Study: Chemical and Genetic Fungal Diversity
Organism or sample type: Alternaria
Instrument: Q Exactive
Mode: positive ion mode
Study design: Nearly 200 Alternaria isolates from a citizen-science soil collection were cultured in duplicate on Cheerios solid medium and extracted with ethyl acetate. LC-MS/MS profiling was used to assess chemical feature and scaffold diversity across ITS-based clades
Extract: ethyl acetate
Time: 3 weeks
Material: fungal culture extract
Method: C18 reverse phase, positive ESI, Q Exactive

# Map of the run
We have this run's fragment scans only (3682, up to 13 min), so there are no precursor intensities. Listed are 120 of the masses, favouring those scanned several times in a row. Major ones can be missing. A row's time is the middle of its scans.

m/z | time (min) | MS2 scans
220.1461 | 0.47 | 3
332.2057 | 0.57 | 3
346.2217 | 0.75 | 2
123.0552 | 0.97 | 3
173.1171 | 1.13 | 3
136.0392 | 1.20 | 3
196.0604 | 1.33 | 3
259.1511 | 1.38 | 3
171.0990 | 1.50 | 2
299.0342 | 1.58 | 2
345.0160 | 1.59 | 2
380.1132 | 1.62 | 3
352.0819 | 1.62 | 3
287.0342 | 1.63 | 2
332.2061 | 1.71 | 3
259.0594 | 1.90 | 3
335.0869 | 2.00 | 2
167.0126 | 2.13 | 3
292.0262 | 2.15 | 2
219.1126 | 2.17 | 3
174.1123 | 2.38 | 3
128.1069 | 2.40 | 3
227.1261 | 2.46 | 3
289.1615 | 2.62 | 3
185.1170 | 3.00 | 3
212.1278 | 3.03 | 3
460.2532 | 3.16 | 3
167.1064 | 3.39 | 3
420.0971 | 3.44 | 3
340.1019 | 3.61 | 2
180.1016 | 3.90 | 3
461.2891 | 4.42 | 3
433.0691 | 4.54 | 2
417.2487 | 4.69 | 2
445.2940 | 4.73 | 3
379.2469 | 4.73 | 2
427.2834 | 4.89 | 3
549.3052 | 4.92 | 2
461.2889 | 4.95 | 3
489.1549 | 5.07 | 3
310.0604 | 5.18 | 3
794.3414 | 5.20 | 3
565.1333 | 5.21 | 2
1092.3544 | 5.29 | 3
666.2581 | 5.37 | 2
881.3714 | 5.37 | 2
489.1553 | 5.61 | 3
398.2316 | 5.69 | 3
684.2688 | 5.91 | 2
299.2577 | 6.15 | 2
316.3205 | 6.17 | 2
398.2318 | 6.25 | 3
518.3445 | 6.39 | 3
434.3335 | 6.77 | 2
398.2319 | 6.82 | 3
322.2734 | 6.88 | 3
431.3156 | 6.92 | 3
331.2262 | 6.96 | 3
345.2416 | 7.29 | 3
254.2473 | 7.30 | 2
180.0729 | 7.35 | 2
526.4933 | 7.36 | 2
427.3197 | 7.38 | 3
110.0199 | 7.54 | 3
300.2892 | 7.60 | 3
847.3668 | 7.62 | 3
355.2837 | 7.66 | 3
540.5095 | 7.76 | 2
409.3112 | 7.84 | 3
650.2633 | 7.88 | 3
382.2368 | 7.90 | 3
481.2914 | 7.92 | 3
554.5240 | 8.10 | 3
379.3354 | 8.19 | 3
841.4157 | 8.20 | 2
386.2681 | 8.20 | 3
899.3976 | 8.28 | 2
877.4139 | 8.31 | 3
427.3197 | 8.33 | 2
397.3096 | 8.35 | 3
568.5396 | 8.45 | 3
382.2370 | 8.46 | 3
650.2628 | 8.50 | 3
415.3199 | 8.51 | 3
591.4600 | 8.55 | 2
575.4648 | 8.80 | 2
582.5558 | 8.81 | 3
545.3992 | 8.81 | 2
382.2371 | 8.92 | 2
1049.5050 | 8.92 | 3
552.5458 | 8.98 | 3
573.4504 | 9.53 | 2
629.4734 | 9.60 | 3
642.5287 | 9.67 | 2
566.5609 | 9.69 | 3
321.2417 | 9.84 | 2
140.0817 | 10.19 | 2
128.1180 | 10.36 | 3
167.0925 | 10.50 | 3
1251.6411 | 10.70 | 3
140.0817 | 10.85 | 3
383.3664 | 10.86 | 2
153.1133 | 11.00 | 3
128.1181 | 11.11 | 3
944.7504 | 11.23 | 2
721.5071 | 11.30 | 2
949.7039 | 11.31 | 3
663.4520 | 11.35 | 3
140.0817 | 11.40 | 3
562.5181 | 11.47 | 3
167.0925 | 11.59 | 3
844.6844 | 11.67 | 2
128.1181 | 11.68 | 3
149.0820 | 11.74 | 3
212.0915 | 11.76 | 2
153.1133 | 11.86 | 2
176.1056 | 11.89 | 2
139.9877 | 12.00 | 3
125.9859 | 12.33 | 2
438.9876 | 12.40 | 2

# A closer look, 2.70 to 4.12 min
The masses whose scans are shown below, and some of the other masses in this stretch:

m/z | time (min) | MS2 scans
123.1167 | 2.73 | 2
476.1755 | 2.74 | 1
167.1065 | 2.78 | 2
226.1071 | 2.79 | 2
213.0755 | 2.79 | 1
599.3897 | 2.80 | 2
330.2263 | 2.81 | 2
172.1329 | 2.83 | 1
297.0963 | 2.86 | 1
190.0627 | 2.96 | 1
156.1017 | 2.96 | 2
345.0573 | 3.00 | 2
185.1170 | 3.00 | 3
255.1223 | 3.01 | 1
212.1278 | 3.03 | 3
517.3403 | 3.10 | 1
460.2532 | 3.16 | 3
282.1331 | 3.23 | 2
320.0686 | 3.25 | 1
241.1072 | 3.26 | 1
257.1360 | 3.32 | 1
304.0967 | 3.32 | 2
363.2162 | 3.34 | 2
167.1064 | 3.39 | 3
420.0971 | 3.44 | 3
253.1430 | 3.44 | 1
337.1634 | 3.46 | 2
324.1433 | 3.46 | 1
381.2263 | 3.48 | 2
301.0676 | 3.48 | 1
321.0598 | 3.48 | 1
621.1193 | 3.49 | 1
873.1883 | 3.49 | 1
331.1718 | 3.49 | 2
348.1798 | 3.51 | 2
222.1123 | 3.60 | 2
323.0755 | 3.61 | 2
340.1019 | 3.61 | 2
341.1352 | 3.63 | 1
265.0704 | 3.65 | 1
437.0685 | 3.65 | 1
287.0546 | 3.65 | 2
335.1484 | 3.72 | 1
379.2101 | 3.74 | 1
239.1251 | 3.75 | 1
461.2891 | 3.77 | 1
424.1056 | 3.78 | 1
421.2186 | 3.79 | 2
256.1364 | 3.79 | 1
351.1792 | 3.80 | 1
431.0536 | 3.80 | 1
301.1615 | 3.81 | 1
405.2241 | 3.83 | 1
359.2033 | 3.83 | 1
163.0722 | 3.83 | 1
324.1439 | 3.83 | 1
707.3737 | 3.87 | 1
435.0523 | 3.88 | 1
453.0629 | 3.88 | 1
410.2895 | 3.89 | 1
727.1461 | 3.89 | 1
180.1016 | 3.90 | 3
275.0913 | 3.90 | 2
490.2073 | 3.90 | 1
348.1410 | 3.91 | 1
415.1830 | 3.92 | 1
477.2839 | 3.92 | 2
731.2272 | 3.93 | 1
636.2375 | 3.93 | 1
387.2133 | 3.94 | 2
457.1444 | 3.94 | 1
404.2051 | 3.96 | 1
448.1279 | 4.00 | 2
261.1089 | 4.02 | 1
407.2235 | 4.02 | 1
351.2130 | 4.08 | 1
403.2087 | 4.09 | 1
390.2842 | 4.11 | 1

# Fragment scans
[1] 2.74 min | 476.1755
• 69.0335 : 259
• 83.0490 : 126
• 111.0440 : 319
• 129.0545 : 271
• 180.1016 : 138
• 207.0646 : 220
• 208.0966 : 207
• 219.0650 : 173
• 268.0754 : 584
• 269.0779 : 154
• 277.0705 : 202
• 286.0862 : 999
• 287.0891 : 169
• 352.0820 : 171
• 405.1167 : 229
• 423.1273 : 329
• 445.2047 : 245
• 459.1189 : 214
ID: Ion formula C20H30NO12+; adduct and structure open. This scan alone may not settle the call. Much of the strong signal is not assigned to this ion.

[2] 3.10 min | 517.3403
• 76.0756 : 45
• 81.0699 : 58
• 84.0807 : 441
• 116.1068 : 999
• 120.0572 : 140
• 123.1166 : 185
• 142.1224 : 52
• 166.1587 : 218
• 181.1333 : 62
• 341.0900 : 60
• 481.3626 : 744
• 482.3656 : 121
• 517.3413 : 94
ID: Ion formula probably C27H50ClN2O5+. (p = 0.51).
Fragment ions: 76.0756 C3H10NO+; 81.0699 C6H9+; 84.0807 C5H10N+; 116.1068 C6H14NO+; 120.0572 C5H11ClN+; 123.1166 C9H15+; 142.1224 C8H16NO+; 166.1587 C11H20N+; 181.1333 C10H17N2O+; 481.3626 C27H49N2O5+ loss of HCl; 517.3413 C27H50ClN2O5+ precursor

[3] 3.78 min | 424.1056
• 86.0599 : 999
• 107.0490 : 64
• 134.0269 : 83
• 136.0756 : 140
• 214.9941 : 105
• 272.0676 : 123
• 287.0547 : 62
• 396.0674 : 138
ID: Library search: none. Ranked ion formulas (unconfirmed): C19H22NO8S+ 0.83. If C19H22NO8S+: peaks explained: 287.0547 C15H11O6+, 107.0490 C7H7O+.

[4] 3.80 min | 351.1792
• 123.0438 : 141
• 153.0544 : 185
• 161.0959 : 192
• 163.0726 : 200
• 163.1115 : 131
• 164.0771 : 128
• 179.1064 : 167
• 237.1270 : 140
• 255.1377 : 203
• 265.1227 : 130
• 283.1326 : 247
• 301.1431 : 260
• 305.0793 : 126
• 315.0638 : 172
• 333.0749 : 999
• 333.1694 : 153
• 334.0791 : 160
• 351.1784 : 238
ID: C19H27O6+; most likely C19H26O6 as [M+H]+. No structure assigned. (p = 0.81).
Candidates for C19H26O6 [M+H]+, with the chance of each: 0.07 COC(=O)C(C)=CCCC(C)=CCC1(CC(=O)O)CC(=O)CCC1=O; 0.03 C=C(CCC(=O)O)C1CCC2(C)OC3=C(CC12)C(=O)C(OC)CC3O (in silico); 0.90 something else
Fragment ions: 123.0438 C7H7O2+; 153.0544 C8H9O3+; 161.0959 C11H13O+; 163.1115 C11H15O+; 179.1064 C11H15O2+; 237.1270 C17H17O+; 255.1377 C17H19O2+; 265.1227 C18H17O2+; 283.1326 C18H19O3+; 301.1431 C18H21O4+; 333.1694 C19H25O5+ loss of H2O; 351.1784 C19H27O6+ precursor

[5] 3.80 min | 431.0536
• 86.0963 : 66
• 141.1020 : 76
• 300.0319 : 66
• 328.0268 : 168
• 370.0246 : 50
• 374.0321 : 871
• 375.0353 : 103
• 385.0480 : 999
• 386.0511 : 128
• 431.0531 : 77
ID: C19H15N2O8S+; most likely C19H14N2O8S as [M+H]+. No structure assigned. (p = 0.77). Likely class: Carboxylic acids and derivatives.
Fragment ions: 300.0319 C15H10NO4S+; 328.0268 C16H10NO5S+; 374.0321 C17H12NO7S+ loss of C2H3NO; 385.0480 C18H13N2O6S+ loss of CH2O2; 431.0531 C19H15N2O8S+ precursor

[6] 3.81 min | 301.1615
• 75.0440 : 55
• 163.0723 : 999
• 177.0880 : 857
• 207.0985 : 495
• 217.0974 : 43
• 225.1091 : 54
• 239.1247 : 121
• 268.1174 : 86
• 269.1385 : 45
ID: C11H21N6O4+; most likely C11H20N6O4 as [M+H]+. No structure assigned. This scan alone may not settle the call. (p = 0.88).
Candidates, with the chance of each: 0.15 COCNc1nc(N(CO)COC)nc(N(CO)COC)n1 as [M+H-H2O]+; 0.06 COCNc1nc(NC(C)=O)nc(N(COC)COC)n1 as [M+H]+; 0.05 COCN(CO)c1nc(NCO)nc(N(COC)COC)n1 as [M+H-H2O]+; 0.03 COCNc1nc(N(C)COC)nc(N(C=O)COC)n1 as [M+H]+; 0.71 something else
Fragment ions: 75.0440 C3H7O2+; 163.0723 C6H7N6+; 207.0985 C8H11N6O+; 225.1091 C8H13N6O2+ loss of C3H8O2; 239.1247 C9H15N6O2+ loss of C2H6O2

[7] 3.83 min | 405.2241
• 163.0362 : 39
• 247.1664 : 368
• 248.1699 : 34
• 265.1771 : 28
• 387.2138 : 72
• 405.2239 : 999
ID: C21H34NaO6+; most likely C21H34O6 as [M+Na]+. No structure assigned. (p = 0.89). Likely class: Prenol lipids.
Candidates for C21H34O6 [M+Na]+, with the chance of each: 0.10 BCA 6, CC(CCC(O)C(C)(C)O)C1=CCC(C)(O)C1CC1=C(O)C(O)CCC1=O; 0.05 Bicycloalternarene B, CC(=CCCC(C)(O)C1CC2=C(CCC(O)C2=O)O1)CCC(O)C(C)(C)O; 0.04 Bicycloalternarene A, CC(C)=CCCC(C)(O)C(O)CCC(C)(O)C1CC2=C(CCC(O)C2=O)O1; 0.81 something else
Fragment ions: 163.0362 C7H8NaO3+; 247.1664 C14H24NaO2+; 265.1771 C14H26NaO3+; 387.2138 C21H32NaO5+ loss of H2O; 405.2239 C21H34NaO6+ precursor

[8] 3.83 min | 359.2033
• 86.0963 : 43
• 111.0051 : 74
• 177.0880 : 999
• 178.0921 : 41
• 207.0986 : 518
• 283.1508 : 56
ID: Ion formula C14H27N6O5+; adduct and structure open. (p = 0.97).
Fragment ions: 86.0963 C5H12N+; 177.0880 C7H9N6+; 283.1508 C11H19N6O3+ loss of C3H8O2

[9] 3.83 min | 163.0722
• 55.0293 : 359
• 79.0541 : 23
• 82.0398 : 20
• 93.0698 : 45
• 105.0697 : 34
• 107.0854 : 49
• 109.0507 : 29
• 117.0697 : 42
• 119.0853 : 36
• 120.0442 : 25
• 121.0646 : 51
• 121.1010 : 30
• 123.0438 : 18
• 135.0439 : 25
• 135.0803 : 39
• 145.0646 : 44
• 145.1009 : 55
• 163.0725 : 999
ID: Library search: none. No formula scored well. Fragments with one fitting formula: 121.0646 C8H9O+, 109.0507 C4H5N4+, 107.0854 C8H11+, 93.0698 C7H9+, 82.0398 C3H4N3+, 79.0541 C6H7+, 55.0293 C2H3N2+.

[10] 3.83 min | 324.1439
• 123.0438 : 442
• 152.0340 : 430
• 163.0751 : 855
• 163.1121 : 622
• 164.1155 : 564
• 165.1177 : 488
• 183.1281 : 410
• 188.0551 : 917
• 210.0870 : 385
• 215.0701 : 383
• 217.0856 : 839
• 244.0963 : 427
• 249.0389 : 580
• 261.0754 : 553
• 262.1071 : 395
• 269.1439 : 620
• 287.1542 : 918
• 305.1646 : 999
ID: C16H22NO6+; most likely C16H21NO6 as [M+H]+. No structure assigned. (p = 0.81).
Fragment ions: 123.0438 C7H7O2+; 152.0340 C7H6NO3+; 163.0751 C10H11O2+; 163.1121 C11H15O+; 188.0551 C7H10NO5+; 215.0701 C13H11O3+; 217.0856 C13H13O3+; 244.0963 C14H14NO3+; 261.0754 C14H13O5+; 262.1071 C14H16NO4+ loss of C2H6O2

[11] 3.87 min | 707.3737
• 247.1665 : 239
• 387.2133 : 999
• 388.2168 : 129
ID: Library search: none. Ranked ion formulas (unconfirmed): C39H56NaO10+ 0.15.

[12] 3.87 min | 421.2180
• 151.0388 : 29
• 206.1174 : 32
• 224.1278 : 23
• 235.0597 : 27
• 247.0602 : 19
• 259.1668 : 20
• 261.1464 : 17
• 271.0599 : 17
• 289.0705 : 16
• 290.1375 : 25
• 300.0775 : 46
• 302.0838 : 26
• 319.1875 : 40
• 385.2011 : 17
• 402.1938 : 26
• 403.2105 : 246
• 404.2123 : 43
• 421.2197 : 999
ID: Ion formula C21H34NaO7+; adduct and structure open. This scan alone may not settle the call.

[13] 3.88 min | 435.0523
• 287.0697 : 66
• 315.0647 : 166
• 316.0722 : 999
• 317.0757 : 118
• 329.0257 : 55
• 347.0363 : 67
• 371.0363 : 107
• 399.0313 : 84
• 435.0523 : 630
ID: Ion formula probably C23H15O7S+. This ion alone may not settle the call. (p = 0.76).
Fragment ions: 287.0697 C19H11O3+; 315.0647 C20H11O4+; 316.0722 C20H12O4+•; 347.0363 C20H11O4S+ loss of C3H4O3; 435.0523 C23H15O7S+ precursor

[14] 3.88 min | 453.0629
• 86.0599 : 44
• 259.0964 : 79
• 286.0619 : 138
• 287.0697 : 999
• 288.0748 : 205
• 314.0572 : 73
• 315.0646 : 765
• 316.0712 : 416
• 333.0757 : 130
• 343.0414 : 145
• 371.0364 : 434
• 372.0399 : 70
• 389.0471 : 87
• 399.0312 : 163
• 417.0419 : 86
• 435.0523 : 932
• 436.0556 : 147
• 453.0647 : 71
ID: C23H17O8S+; most likely C23H16O8S as [M+H]+. No structure assigned. (p = 0.78).
Fragment ions: 286.0619 C19H10O3+•; 287.0697 C19H11O3+; 315.0646 C20H11O4+; 333.0757 C20H13O5+; 343.0414 C21H11O3S+; 389.0471 C22H13O5S+ loss of CH2O2 + H2O; 417.0419 C23H13O6S+ loss of 2 H2O; 435.0523 C23H15O7S+ loss of H2O; 453.0647 C23H17O8S+ precursor

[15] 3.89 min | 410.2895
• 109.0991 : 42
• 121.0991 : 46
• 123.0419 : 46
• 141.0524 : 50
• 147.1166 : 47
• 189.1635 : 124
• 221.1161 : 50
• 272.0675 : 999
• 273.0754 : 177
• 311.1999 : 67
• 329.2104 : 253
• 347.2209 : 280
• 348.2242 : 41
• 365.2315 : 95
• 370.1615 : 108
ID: Ion formula probably C23H40NO5+. This scan alone may not settle the call. Much of the strong signal is not assigned to this ion.

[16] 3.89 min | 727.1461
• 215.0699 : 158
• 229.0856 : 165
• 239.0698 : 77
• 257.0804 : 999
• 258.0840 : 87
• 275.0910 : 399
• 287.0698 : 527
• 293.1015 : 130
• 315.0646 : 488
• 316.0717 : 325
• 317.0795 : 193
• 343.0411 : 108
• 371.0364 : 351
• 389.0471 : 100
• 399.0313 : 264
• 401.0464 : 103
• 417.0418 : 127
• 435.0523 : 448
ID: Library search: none. Ranked ion formulas (unconfirmed): C29H31N2O20+ 0.33.

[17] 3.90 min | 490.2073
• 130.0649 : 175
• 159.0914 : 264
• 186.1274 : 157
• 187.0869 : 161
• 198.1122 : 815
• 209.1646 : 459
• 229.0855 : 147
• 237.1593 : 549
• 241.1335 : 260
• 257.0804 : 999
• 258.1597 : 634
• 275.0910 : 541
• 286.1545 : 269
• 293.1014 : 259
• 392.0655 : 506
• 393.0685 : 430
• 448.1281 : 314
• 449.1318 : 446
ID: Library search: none. No formula scored well. Fragments with one fitting formula: 159.0914 C10H11N2+, 130.0649 C9H8N+.

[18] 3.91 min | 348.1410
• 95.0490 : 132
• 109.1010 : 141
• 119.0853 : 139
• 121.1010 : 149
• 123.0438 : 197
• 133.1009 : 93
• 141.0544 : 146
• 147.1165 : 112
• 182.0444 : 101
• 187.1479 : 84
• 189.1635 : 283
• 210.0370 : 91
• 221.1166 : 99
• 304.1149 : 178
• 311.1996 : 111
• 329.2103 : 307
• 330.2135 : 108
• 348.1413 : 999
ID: C16H23NNaO6+; most likely C16H23NO6 as [M+Na]+. No structure assigned. (p = 0.96).
Fragment ions: 95.0490 C6H7O+; 109.1010 C8H13+; 119.0853 C9H11+; 123.0438 C7H7O2+; 133.1009 C10H13+; 141.0544 C7H9O3+; 147.1165 C11H15+; 182.0444 C8H8NO4+; 187.1479 C14H19+; 189.1635 C14H21+; 210.0370 C7H9NNaO5+; 221.1166 C13H17O3+; 304.1149 C14H19NNaO5+ loss of C2H4O; 348.1413 C16H23NNaO6+ precursor

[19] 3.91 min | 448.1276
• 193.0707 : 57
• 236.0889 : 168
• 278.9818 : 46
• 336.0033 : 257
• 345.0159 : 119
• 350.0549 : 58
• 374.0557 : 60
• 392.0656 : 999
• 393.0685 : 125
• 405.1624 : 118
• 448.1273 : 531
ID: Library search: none. Ranked ion formulas (unconfirmed): C18H28NO8P2+ 0.40. Mass differences fit C4H8 to 392.0656.

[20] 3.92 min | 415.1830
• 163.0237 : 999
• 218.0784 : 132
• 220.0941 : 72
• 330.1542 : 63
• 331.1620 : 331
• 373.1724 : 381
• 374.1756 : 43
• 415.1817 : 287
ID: Ion formula probably C20H28N2NaO6+. This ion alone may not settle the call. (p = 0.72).
Fragment ions: 163.0237 C5H7O6+; 218.0784 C10H13NNaO3+; 220.0941 C10H15NNaO3+; 331.1620 C16H24N2NaO4+ loss of C4H4O2; 373.1724 C18H26N2NaO5+ loss of C2H2O; 415.1817 C20H28N2NaO6+ precursor

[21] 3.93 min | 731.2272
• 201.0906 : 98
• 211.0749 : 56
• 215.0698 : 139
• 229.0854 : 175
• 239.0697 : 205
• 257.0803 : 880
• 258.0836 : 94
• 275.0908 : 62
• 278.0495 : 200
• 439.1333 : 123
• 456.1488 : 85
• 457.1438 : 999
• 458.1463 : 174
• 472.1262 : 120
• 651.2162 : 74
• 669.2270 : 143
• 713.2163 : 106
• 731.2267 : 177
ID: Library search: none. Ranked ion formulas (unconfirmed): C34H39N2O16+ 0.36. Mass differences fit H2O to 713.2163.

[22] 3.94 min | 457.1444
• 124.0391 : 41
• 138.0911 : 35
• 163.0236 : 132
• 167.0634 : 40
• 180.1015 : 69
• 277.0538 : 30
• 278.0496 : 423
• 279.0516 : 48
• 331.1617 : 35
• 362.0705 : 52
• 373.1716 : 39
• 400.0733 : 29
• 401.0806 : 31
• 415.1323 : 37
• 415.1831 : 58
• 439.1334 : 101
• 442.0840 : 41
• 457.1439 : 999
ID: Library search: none. No formula scored well. Mass differences fit H2O to 439.1334. Fragments with one fitting formula: 138.0911 C8H12NO+, 124.0391 C6H6NO2+.

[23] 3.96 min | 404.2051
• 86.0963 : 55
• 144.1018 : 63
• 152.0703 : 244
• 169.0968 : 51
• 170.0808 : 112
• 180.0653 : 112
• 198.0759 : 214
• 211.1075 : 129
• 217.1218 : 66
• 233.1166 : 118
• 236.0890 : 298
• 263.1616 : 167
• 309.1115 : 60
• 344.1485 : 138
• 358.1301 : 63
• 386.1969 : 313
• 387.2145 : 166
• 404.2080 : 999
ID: C22H30NO6+; most likely C22H29NO6 as [M+H]+. No structure assigned. This scan alone may not settle the call. (p = 0.84).
Fragment ions: 86.0963 C5H12N+; 144.1018 C7H14NO2+; 152.0703 C8H10NO2+; 170.0808 C8H12NO3+; 180.0653 C9H10NO3+; 198.0759 C9H12NO4+; 217.1218 C14H17O2+; 233.1166 C14H17O3+; 309.1115 C19H17O4+; 344.1485 C19H22NO5+ loss of C3H8O; 386.1969 C22H28NO5+ loss of H2O; 404.2080 C22H30NO6+ precursor

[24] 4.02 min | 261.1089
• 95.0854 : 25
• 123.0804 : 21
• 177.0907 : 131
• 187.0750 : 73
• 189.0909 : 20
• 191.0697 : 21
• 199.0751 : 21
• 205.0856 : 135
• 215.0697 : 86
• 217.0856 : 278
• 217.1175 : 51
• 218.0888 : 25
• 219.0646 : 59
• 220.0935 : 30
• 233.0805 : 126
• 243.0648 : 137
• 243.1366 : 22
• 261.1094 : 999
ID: Reads as calcium adduct ion (CaC7H22N2O4Na+). (p = 0.56)

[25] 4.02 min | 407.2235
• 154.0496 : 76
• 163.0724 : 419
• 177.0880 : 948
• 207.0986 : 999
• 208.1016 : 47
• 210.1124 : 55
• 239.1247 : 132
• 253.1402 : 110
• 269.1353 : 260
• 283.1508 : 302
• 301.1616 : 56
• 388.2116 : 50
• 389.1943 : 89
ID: C15H31N6O7+; most likely C15H30N6O7 as [M+H]+. No structure assigned. (p = 0.75).
Candidates for C15H30N6O7 [M+H]+, with the chance of each: 0.49 COCOCN(COC)c1nc(N(CO)COC)nc(N(COC)COC)n1; 0.51 something else
Fragment ions: 154.0496 C7H8NO3+; 163.0724 C6H7N6+; 177.0880 C7H9N6+; 207.0986 C8H11N6O+; 210.1124 C11H16NO3+; 301.1616 C11H21N6O4+

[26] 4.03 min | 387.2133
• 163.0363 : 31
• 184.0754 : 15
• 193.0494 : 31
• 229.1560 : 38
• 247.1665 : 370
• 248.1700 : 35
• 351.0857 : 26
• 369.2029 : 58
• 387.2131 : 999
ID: C21H32NaO5+; most likely C21H32O5 as [M+Na]+. No structure assigned. (p = 0.86).
Candidates for C21H32O5 [M+Na]+, with the chance of each: 0.08 BCA 2, CC(=CCCC(C)C1=CCC(C)(O)C1CC1=C(O)C(O)CCC1=O)CO; 0.07 Talarolutin B, CC1CC(=O)C2=C(O1)OC1(C)CCC3C(C)(C)C(O)CC(O)C3(C)C1C2; 0.04 Tricycloalternarene 6a, CC(CCC(O)C(C)(C)O)C1=CCC2(C)OC3=C(CC12)C(=O)CCC3O; 0.81 something else
Fragment ions: 163.0363 C7H8NaO3+; 193.0494 C10H9O4+; 229.1560 C14H22NaO+; 247.1665 C14H24NaO2+; 369.2029 C21H30NaO4+ loss of H2O; 387.2131 C21H32NaO5+ precursor

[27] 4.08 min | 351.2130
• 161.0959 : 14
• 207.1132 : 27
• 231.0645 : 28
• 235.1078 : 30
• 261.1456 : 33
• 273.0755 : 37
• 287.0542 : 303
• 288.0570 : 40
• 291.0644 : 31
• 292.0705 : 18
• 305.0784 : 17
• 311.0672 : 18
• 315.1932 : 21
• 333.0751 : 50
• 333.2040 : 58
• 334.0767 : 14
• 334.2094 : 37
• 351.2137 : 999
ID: Ion formula C18H32NaO5+; adduct and structure open. This scan alone may not settle the call.

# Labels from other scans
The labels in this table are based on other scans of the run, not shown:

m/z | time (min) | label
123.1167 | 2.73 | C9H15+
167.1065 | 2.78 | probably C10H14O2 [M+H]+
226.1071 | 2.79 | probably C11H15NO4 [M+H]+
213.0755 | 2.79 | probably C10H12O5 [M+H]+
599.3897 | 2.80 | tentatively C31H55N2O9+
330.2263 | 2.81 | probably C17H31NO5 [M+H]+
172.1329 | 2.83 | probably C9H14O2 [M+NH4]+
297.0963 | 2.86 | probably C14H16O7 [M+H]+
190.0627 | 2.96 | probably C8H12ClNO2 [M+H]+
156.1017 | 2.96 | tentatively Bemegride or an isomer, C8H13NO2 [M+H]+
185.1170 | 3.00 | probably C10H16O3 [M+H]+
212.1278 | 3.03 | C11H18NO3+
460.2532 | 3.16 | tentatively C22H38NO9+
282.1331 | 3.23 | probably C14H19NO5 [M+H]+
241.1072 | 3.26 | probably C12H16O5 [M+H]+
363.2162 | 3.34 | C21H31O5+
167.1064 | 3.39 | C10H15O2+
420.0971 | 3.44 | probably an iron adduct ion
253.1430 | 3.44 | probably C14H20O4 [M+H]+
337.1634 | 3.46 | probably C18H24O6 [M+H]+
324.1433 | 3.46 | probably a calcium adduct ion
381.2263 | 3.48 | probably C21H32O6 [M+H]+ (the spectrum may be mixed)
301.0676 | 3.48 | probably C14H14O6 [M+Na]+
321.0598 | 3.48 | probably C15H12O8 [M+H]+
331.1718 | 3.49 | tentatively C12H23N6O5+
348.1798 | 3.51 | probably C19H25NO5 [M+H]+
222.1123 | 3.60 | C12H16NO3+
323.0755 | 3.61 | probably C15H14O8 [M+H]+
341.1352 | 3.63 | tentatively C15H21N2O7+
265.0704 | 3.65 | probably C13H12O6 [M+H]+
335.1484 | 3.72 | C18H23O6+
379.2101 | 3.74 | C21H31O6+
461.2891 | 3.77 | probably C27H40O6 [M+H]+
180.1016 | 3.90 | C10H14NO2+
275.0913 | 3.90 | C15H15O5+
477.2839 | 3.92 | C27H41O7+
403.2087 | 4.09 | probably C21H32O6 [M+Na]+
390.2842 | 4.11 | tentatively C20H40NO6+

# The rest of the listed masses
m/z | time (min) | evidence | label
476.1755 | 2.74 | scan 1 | probably C20H30NO12+ (the spectrum may be mixed)
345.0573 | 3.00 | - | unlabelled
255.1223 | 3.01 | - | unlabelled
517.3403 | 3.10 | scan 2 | tentatively C27H50ClN2O5+
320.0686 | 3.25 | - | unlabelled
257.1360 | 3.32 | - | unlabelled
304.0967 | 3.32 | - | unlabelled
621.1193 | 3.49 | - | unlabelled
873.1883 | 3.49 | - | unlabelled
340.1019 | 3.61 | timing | probably [M+NH4]+ of the molecule that gives 323.0755 (C15H14O8)
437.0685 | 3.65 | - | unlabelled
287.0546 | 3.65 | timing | probably [M+H-2H2O]+ of the molecule that gives 323.0755 (C15H14O8)
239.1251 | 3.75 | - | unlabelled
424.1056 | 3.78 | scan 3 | unlabelled
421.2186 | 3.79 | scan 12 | probably C21H34NaO7+
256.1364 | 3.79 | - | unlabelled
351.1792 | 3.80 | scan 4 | probably C19H26O6 [M+H]+
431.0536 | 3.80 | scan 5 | probably C19H14N2O8S [M+H]+
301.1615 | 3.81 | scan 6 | probably C11H20N6O4 [M+H]+
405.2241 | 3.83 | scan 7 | probably C21H34O6 [M+Na]+
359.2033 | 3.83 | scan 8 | C14H27N6O5+
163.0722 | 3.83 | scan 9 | unlabelled
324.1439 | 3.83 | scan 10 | probably C16H21NO6 [M+H]+
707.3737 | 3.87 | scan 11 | unlabelled
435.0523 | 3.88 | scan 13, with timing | probably [M+H-H2O]+ of the molecule that gives 453.0629 (C23H16O8S)
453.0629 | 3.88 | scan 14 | probably C23H16O8S [M+H]+
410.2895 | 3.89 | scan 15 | tentatively C23H40NO5+ (the spectrum may be mixed)
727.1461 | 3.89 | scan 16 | unlabelled
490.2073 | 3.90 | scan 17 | unlabelled
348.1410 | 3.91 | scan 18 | probably C16H23NO6 [M+Na]+
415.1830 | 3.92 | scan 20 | tentatively C20H28N2NaO6+
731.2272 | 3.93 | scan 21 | unlabelled
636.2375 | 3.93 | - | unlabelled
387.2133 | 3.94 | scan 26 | probably C21H32O5 [M+Na]+
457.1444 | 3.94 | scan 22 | unlabelled
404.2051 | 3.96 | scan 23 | probably C22H29NO6 [M+H]+
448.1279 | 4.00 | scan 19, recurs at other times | unlabelled (perhaps background, or a peak's tail)
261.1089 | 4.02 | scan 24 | probably a calcium adduct ion
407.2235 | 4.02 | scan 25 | probably C15H30N6O7 [M+H]+
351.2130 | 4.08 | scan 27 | probably C18H32NaO5+

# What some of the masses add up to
- At 3.61 min, 3 masses probably come from one molecule, C15H14O8: 323.0755 [M+H]+, 340.1019 [M+NH4]+ and 287.0546 [M+H-2H2O]+.
- At 3.88 min, 2 masses probably come from one molecule, C23H16O8S: 453.0629 [M+H]+ and 435.0523 [M+H-H2O]+.